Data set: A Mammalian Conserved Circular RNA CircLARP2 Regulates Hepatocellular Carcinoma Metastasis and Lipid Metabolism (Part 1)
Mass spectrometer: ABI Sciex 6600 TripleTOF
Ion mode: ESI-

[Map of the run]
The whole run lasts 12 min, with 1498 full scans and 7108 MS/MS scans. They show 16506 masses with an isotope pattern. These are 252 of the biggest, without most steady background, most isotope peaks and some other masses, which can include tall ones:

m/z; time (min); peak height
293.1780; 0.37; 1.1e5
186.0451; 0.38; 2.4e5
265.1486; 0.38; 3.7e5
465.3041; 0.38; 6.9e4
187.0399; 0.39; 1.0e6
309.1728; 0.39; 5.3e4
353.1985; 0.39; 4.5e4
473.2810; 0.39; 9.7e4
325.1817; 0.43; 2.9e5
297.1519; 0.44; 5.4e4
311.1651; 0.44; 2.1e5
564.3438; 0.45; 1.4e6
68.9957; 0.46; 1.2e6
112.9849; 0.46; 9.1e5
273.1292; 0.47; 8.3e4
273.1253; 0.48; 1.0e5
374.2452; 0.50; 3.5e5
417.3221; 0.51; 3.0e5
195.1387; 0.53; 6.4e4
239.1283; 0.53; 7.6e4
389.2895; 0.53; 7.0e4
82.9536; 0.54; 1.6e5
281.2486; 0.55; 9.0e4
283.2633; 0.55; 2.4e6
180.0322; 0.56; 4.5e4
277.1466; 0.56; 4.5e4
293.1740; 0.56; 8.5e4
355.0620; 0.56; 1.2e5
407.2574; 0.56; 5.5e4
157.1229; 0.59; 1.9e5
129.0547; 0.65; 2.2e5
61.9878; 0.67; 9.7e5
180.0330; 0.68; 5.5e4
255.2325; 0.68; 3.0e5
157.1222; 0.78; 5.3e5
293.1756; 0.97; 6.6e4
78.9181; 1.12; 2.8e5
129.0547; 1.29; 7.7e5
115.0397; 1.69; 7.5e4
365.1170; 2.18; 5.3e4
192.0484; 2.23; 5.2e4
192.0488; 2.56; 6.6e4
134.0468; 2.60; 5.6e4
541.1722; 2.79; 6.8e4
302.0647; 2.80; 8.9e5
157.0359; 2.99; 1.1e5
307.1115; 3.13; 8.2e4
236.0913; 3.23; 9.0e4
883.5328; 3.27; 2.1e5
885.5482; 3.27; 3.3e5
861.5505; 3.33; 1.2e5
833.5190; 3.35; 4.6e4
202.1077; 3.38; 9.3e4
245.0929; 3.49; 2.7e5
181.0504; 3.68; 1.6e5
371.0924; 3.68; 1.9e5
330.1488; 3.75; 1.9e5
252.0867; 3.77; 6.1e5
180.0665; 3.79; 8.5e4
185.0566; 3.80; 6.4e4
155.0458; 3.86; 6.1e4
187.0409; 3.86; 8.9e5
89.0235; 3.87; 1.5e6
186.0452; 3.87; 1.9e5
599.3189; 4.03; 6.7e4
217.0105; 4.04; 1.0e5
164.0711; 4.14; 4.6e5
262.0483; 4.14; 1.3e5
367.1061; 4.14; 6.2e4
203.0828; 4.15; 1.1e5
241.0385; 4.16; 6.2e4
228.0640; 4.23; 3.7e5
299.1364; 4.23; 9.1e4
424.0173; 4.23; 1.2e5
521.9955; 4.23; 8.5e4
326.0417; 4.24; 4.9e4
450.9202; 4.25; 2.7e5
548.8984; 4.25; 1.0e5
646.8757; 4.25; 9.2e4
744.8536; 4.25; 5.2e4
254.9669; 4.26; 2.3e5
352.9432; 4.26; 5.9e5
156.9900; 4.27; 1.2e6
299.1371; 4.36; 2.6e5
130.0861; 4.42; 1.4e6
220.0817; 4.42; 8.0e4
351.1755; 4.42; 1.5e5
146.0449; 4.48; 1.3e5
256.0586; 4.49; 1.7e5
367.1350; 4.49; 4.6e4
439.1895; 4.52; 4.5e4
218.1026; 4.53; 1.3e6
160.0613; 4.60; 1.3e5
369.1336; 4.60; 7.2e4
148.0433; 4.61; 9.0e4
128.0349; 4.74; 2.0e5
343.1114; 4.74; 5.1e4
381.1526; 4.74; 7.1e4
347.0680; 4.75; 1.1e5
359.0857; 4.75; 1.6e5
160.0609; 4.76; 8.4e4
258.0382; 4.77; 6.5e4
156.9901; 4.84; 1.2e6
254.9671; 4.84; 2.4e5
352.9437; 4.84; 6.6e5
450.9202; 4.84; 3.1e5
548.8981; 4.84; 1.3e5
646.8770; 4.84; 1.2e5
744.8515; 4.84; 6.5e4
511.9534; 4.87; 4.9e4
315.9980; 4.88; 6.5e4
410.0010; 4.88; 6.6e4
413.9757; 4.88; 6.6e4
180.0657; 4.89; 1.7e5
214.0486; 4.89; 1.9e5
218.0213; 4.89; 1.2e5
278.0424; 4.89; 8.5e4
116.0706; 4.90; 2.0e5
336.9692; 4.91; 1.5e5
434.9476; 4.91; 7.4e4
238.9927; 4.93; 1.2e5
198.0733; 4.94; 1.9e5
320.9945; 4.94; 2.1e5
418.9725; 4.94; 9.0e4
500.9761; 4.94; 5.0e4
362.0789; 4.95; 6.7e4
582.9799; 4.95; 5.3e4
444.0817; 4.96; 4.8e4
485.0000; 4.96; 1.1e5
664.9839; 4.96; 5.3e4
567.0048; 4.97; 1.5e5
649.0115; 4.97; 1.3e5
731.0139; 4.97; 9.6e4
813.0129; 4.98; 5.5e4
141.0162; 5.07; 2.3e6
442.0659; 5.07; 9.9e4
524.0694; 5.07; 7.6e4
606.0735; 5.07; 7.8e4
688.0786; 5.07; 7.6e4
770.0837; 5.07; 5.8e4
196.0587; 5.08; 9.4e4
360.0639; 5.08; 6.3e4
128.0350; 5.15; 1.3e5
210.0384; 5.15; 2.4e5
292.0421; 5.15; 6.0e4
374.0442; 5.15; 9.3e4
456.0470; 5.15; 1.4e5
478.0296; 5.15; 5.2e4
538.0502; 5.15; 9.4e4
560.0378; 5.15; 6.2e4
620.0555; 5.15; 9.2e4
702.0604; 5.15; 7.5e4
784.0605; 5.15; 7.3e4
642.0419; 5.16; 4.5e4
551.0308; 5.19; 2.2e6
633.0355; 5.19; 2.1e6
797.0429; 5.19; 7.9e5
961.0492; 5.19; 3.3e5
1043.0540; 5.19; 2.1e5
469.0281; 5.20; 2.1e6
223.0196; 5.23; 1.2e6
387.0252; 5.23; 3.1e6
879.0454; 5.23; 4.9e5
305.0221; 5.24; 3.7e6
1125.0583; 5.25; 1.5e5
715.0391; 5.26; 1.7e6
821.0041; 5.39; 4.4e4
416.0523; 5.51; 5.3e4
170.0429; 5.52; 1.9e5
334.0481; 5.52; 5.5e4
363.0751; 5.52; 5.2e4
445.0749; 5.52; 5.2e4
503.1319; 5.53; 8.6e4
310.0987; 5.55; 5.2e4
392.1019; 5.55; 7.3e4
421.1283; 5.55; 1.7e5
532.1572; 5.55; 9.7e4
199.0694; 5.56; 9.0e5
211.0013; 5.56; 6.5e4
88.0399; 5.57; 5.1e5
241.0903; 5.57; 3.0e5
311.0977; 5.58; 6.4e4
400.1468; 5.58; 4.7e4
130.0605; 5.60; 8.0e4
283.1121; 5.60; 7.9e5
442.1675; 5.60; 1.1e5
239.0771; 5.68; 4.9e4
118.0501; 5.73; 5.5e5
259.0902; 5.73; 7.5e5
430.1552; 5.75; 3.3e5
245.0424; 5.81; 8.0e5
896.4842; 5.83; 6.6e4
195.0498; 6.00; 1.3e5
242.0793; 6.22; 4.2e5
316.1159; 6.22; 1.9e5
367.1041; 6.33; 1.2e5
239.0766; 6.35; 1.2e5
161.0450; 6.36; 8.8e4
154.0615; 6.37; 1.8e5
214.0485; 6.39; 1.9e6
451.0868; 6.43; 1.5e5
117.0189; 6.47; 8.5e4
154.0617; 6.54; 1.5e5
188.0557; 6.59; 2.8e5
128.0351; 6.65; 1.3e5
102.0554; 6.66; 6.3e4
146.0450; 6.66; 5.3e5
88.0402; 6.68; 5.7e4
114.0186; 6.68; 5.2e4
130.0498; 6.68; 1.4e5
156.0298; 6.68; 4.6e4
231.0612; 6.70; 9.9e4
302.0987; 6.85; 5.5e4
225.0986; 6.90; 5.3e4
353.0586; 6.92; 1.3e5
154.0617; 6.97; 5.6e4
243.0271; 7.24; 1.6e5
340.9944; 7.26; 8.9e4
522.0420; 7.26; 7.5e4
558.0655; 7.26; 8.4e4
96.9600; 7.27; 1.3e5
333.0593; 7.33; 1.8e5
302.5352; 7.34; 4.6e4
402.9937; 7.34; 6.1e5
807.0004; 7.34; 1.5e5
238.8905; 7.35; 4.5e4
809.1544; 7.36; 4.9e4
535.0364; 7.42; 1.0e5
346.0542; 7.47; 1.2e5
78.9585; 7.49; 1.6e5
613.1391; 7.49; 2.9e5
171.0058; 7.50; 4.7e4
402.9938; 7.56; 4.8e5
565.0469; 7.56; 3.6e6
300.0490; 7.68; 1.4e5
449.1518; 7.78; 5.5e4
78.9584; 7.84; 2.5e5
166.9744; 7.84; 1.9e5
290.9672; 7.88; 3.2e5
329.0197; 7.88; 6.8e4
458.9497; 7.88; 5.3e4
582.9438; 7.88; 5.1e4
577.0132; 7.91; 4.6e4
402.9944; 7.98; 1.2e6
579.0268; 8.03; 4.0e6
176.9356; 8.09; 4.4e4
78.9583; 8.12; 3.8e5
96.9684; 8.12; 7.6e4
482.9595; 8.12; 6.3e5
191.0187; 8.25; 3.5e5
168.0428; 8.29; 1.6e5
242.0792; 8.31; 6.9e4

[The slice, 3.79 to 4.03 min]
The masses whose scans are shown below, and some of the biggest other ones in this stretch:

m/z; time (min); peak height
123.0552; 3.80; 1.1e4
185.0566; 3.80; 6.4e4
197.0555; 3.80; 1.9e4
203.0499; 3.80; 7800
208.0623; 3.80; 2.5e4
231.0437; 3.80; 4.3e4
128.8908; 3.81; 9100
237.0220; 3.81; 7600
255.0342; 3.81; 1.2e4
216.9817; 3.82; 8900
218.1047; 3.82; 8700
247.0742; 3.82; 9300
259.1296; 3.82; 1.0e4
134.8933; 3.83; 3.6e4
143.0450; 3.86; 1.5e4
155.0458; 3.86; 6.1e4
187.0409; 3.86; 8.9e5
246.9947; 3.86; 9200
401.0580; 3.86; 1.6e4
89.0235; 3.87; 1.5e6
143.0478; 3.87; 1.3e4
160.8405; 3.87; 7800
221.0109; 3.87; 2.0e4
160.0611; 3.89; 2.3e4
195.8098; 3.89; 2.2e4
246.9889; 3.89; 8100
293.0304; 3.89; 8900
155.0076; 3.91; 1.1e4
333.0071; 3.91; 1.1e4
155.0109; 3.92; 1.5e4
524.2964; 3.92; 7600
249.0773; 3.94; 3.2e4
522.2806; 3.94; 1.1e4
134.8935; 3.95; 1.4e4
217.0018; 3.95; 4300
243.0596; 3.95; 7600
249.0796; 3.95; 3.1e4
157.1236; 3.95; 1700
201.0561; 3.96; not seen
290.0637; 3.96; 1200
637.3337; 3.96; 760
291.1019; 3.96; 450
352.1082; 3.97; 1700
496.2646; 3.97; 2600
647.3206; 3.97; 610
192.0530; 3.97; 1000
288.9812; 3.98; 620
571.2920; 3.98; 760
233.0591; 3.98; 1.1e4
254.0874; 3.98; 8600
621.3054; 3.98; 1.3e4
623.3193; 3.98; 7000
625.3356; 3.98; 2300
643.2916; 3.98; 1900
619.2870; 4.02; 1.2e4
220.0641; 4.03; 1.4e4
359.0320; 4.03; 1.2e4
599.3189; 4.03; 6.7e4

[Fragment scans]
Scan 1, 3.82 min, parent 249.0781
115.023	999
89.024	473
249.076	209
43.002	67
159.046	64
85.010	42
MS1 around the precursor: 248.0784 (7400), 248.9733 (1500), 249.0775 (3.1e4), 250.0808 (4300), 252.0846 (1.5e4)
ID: By mass alone: 89.024 C3H5O3-. Possible markers: 89.024 (lactate). Tentative formulas, best first: C10H17O5S- 0.09.

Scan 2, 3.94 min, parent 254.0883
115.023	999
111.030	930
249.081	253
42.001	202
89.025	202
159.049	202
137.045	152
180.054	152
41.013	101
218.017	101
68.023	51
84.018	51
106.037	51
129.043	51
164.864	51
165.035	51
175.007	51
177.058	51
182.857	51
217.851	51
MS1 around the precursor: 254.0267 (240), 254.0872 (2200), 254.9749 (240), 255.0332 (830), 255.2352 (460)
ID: Ion formula probably C9H12N5O4-. A better scan would help confirm this. Much of the strong signal is not assigned to this ion.

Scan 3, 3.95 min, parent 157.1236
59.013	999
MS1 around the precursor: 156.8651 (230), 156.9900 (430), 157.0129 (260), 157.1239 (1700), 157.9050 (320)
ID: Likely formula C9H18O2 ([M-H]-, ion C9H17O2-).
Fragment ions:
- m/z 59.013 C2H3O2-
Candidates for C9H18O2 [M-H]-, with the chance of each:
- 0.28 Heptyl acetate, CCCCCCCOC(C)=O
- 0.72 other

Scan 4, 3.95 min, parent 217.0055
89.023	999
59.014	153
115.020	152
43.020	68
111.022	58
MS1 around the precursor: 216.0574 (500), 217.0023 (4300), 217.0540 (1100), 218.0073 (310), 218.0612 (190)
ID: By mass alone: 43.020 C2H3O-.

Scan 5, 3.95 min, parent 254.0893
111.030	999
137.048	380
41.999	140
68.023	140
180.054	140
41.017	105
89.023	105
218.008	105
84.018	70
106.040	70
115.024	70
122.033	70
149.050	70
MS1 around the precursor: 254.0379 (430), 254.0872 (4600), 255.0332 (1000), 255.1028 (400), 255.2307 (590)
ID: Ion formula probably C9H12N5O4-. A better scan would help confirm this. Much of the strong signal is not assigned to this ion.

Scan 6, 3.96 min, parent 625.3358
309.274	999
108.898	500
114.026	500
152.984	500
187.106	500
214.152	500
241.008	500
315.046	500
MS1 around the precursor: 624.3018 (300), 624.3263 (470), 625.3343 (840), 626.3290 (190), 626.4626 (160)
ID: A weak lead: LPI 20:1, C29H55O12P, [M-H]-.

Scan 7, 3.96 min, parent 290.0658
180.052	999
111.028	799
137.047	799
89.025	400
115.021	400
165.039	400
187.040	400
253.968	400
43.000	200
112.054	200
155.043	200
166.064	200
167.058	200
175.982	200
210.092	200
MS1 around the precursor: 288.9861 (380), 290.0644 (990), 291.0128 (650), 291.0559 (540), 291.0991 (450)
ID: Ion formula probably C9H13ClN5O4-. Another ion of the same compound would help confirm this.
Fragment ions:
- m/z 89.025 C3H5O3-
- m/z 137.047 C5H5N4O-
- m/z 166.064 C6H13ClNO2-
- m/z 180.052 C6H6N5O2-

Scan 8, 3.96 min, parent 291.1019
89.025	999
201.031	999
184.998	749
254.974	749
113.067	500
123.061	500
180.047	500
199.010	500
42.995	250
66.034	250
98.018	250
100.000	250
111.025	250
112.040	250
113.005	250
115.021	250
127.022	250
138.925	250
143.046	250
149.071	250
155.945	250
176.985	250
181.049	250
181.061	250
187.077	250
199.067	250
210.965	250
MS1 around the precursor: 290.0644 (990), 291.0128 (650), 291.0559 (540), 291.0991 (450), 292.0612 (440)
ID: By mass alone: 112.040 C5H6NO2-, 89.025 C3H5O3-. Possible markers: 89.025 (lactate). The spectrum may be mixed.

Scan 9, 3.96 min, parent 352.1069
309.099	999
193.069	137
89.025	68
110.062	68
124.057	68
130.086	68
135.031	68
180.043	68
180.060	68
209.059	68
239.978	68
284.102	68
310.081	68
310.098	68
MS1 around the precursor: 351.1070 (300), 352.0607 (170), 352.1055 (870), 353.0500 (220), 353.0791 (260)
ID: Mass differences fit HNCO to 309.099. By mass alone: 110.062 C6H8NO-, 89.025 C3H5O3-.

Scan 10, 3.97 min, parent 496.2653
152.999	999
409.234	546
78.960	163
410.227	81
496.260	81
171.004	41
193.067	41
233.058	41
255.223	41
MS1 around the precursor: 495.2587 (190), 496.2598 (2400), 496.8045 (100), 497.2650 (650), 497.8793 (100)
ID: Probably LPS 16:0, C22H44NO9P, as [M-H]-.
Fragment ions:
- m/z 78.960 O3P-
- m/z 193.067 C14H9O-
- m/z 233.058 C9H14O5P-
- m/z 409.234 C19H38O7P-

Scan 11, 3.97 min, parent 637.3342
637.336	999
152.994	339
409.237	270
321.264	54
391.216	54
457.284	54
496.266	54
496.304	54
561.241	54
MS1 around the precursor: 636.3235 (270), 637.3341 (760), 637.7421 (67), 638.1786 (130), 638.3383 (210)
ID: Ion formula C30H54O12P-; adduct and structure open. A better scan would help confirm this.
Fragment ions:
- m/z 321.264 C17H37O5-
- m/z 409.237 C19H38O7P-
- m/z 637.336 precursor

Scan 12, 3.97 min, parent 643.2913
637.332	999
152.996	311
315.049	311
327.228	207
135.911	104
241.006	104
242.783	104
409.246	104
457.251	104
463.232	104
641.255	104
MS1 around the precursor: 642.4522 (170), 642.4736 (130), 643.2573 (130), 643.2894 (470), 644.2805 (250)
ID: Ion formula probably C29H49NaO12P-. Another ion of the same compound would help confirm this.

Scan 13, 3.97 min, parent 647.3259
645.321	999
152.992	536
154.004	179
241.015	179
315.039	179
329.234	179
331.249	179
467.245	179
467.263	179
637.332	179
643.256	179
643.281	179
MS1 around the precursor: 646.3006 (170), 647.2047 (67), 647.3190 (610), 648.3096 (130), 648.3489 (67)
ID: Appears at about the same time as scan 6, and the two masses fit one molecule, C29H55O12P, as [M-H]- there and [M+Na-2H]- here. From this scan alone: Ion formula probably C31H52O12P-. A better scan would help confirm this.

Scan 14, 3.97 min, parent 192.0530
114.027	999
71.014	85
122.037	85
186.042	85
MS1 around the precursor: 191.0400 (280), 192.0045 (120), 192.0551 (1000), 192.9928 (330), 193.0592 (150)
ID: Ion formula C7H6N5O2-; adduct and structure open. A better scan would help confirm this. Much of the strong signal is not assigned to this ion.

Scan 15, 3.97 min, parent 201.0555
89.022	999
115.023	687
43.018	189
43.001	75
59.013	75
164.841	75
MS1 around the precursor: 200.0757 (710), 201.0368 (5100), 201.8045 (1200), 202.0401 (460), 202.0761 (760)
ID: By mass alone: 43.018 C2H3O-.

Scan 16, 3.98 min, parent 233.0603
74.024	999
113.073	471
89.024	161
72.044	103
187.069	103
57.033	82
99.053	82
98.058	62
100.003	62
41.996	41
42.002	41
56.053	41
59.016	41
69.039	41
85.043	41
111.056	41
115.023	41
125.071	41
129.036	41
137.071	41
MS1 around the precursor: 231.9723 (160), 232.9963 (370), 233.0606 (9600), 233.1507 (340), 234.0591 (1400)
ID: Likely formula C8H14N2O4S ([M-H]-, ion C8H13N2O4S-). Likely class: Carboxylic acids and derivatives.
Fragment ions:
- m/z 72.044 C3H6NO-
- m/z 74.024 C2H4NO2-
- m/z 89.024 C3H5O3-
- m/z 100.003 C3H2NO3-
- m/z 111.056 C5H7N2O-
- m/z 113.073 C5H9N2O-
- m/z 115.023 C5H7OS-
- m/z 125.071 C6H9N2O-
- m/z 137.071 C7H9N2O-

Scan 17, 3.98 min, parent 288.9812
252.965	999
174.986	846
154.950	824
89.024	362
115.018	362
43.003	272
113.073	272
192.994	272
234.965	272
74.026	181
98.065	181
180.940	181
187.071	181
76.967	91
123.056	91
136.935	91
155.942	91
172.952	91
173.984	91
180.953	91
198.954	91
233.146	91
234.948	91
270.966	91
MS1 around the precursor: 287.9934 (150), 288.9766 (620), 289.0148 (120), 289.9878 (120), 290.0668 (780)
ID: By mass alone: 74.026 C2H4NO2-. Possible markers: 74.026 (glycinate).

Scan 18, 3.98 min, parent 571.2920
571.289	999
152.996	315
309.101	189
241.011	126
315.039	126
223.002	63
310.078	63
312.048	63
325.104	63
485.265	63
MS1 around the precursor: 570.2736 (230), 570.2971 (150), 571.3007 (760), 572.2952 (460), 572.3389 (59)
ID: A weak lead: LPI 16:0, C25H49O12P, [M-H]-.
Fragment ions:
- m/z 152.996 C3H6O5P-
- m/z 223.002 C6H8O7P-
- m/z 241.011 C6H10O8P-
- m/z 325.104 C12H22O8P-
- m/z 571.289 precursor

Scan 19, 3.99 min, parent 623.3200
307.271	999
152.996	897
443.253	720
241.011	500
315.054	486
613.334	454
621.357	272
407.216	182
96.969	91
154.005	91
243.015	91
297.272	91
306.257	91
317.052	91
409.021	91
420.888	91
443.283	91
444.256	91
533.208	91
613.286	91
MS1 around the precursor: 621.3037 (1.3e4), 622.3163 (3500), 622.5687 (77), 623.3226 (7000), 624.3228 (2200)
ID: Ion formula C29H52O12P-; adduct and structure open.

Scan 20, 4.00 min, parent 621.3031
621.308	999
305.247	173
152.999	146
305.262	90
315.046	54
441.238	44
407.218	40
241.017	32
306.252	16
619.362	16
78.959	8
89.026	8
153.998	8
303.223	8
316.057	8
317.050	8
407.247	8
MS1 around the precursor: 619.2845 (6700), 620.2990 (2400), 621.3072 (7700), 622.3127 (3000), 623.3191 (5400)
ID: A weak lead: LPI 20:3, C29H51O12P, [M-H]-.
Fragment ions:
- m/z 78.959 O3P-
- m/z 305.247 C20H33O2-
- m/z 407.218 C19H36O7P-
- m/z 407.247 C23H35O6-
- m/z 441.238 C23H38O6P-
- m/z 621.308 precursor

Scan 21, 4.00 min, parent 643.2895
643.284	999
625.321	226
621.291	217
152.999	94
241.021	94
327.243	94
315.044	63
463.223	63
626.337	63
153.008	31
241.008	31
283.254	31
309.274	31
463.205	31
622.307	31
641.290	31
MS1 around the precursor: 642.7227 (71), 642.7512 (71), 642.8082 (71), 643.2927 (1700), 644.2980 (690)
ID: Appears at about the same time as scan 20, and together they fit one molecule, C29H51O12P, as [M-H]- there and [M+Na-2H]- here. From this scan alone: Ion formula C31H48O12P-; adduct and structure open. A better scan would help confirm this.

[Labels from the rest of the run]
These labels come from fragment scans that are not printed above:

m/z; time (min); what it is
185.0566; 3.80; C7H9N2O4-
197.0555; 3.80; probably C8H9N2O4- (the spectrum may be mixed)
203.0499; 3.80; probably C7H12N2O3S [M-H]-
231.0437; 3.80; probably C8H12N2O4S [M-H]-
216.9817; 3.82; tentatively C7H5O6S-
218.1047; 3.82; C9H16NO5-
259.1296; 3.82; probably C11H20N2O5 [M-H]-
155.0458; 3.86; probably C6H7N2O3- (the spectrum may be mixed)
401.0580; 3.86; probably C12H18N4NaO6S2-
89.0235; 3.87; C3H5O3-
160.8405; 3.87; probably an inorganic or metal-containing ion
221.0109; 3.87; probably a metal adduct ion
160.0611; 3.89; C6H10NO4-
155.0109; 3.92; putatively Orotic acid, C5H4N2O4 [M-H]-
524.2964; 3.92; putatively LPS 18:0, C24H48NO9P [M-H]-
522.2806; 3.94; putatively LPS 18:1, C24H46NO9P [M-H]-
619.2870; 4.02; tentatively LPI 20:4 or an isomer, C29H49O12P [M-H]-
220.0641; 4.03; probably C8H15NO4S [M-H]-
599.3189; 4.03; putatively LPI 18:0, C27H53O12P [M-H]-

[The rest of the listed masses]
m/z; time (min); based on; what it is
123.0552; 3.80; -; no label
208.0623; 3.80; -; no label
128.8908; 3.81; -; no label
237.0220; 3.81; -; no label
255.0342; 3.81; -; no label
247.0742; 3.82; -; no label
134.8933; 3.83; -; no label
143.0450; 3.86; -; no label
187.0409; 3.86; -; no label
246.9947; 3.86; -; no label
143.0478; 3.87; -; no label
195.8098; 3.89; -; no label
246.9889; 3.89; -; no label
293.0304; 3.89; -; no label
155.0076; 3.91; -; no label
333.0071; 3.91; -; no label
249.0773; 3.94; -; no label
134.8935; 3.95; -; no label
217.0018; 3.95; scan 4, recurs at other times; no label (perhaps background, or a peak's tail)
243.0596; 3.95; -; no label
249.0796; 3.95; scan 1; no label
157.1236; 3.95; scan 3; probably C9H18O2 [M-H]-
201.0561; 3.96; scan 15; no label
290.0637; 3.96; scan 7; tentatively C9H13ClN5O4-
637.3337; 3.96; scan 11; probably C30H54O12P-
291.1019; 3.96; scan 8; no label
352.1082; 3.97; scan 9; no label
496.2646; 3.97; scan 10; likely LPS 16:0, C22H44NO9P [M-H]-
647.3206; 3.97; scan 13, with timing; tentatively C31H52O12P-, though it may just be [M+Na-2H]- of the molecule that gives 625.3356 (tentatively LPI 20:1)
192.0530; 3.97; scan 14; probably C7H6N5O2- (the spectrum may be mixed)
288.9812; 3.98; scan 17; no label
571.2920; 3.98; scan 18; tentatively LPI 16:0, C25H49O12P [M-H]-
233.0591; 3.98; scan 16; probably C8H14N2O4S [M-H]-
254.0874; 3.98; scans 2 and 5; tentatively C9H12N5O4- (the spectrum may be mixed)
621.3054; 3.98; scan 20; tentatively LPI 20:3, C29H51O12P [M-H]-
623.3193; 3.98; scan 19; probably C29H52O12P-
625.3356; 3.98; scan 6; tentatively LPI 20:1, C29H55O12P [M-H]-
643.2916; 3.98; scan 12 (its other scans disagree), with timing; probably [M+Na-2H]- of the molecule that gives 621.3054 (tentatively LPI 20:3)
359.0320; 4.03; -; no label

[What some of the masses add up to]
- At 3.98 min, 2 masses probably come from one molecule, tentatively LPI 20:3 (C29H51O12P): 621.3054 [M-H]- and 643.2916 [M+Na-2H]-.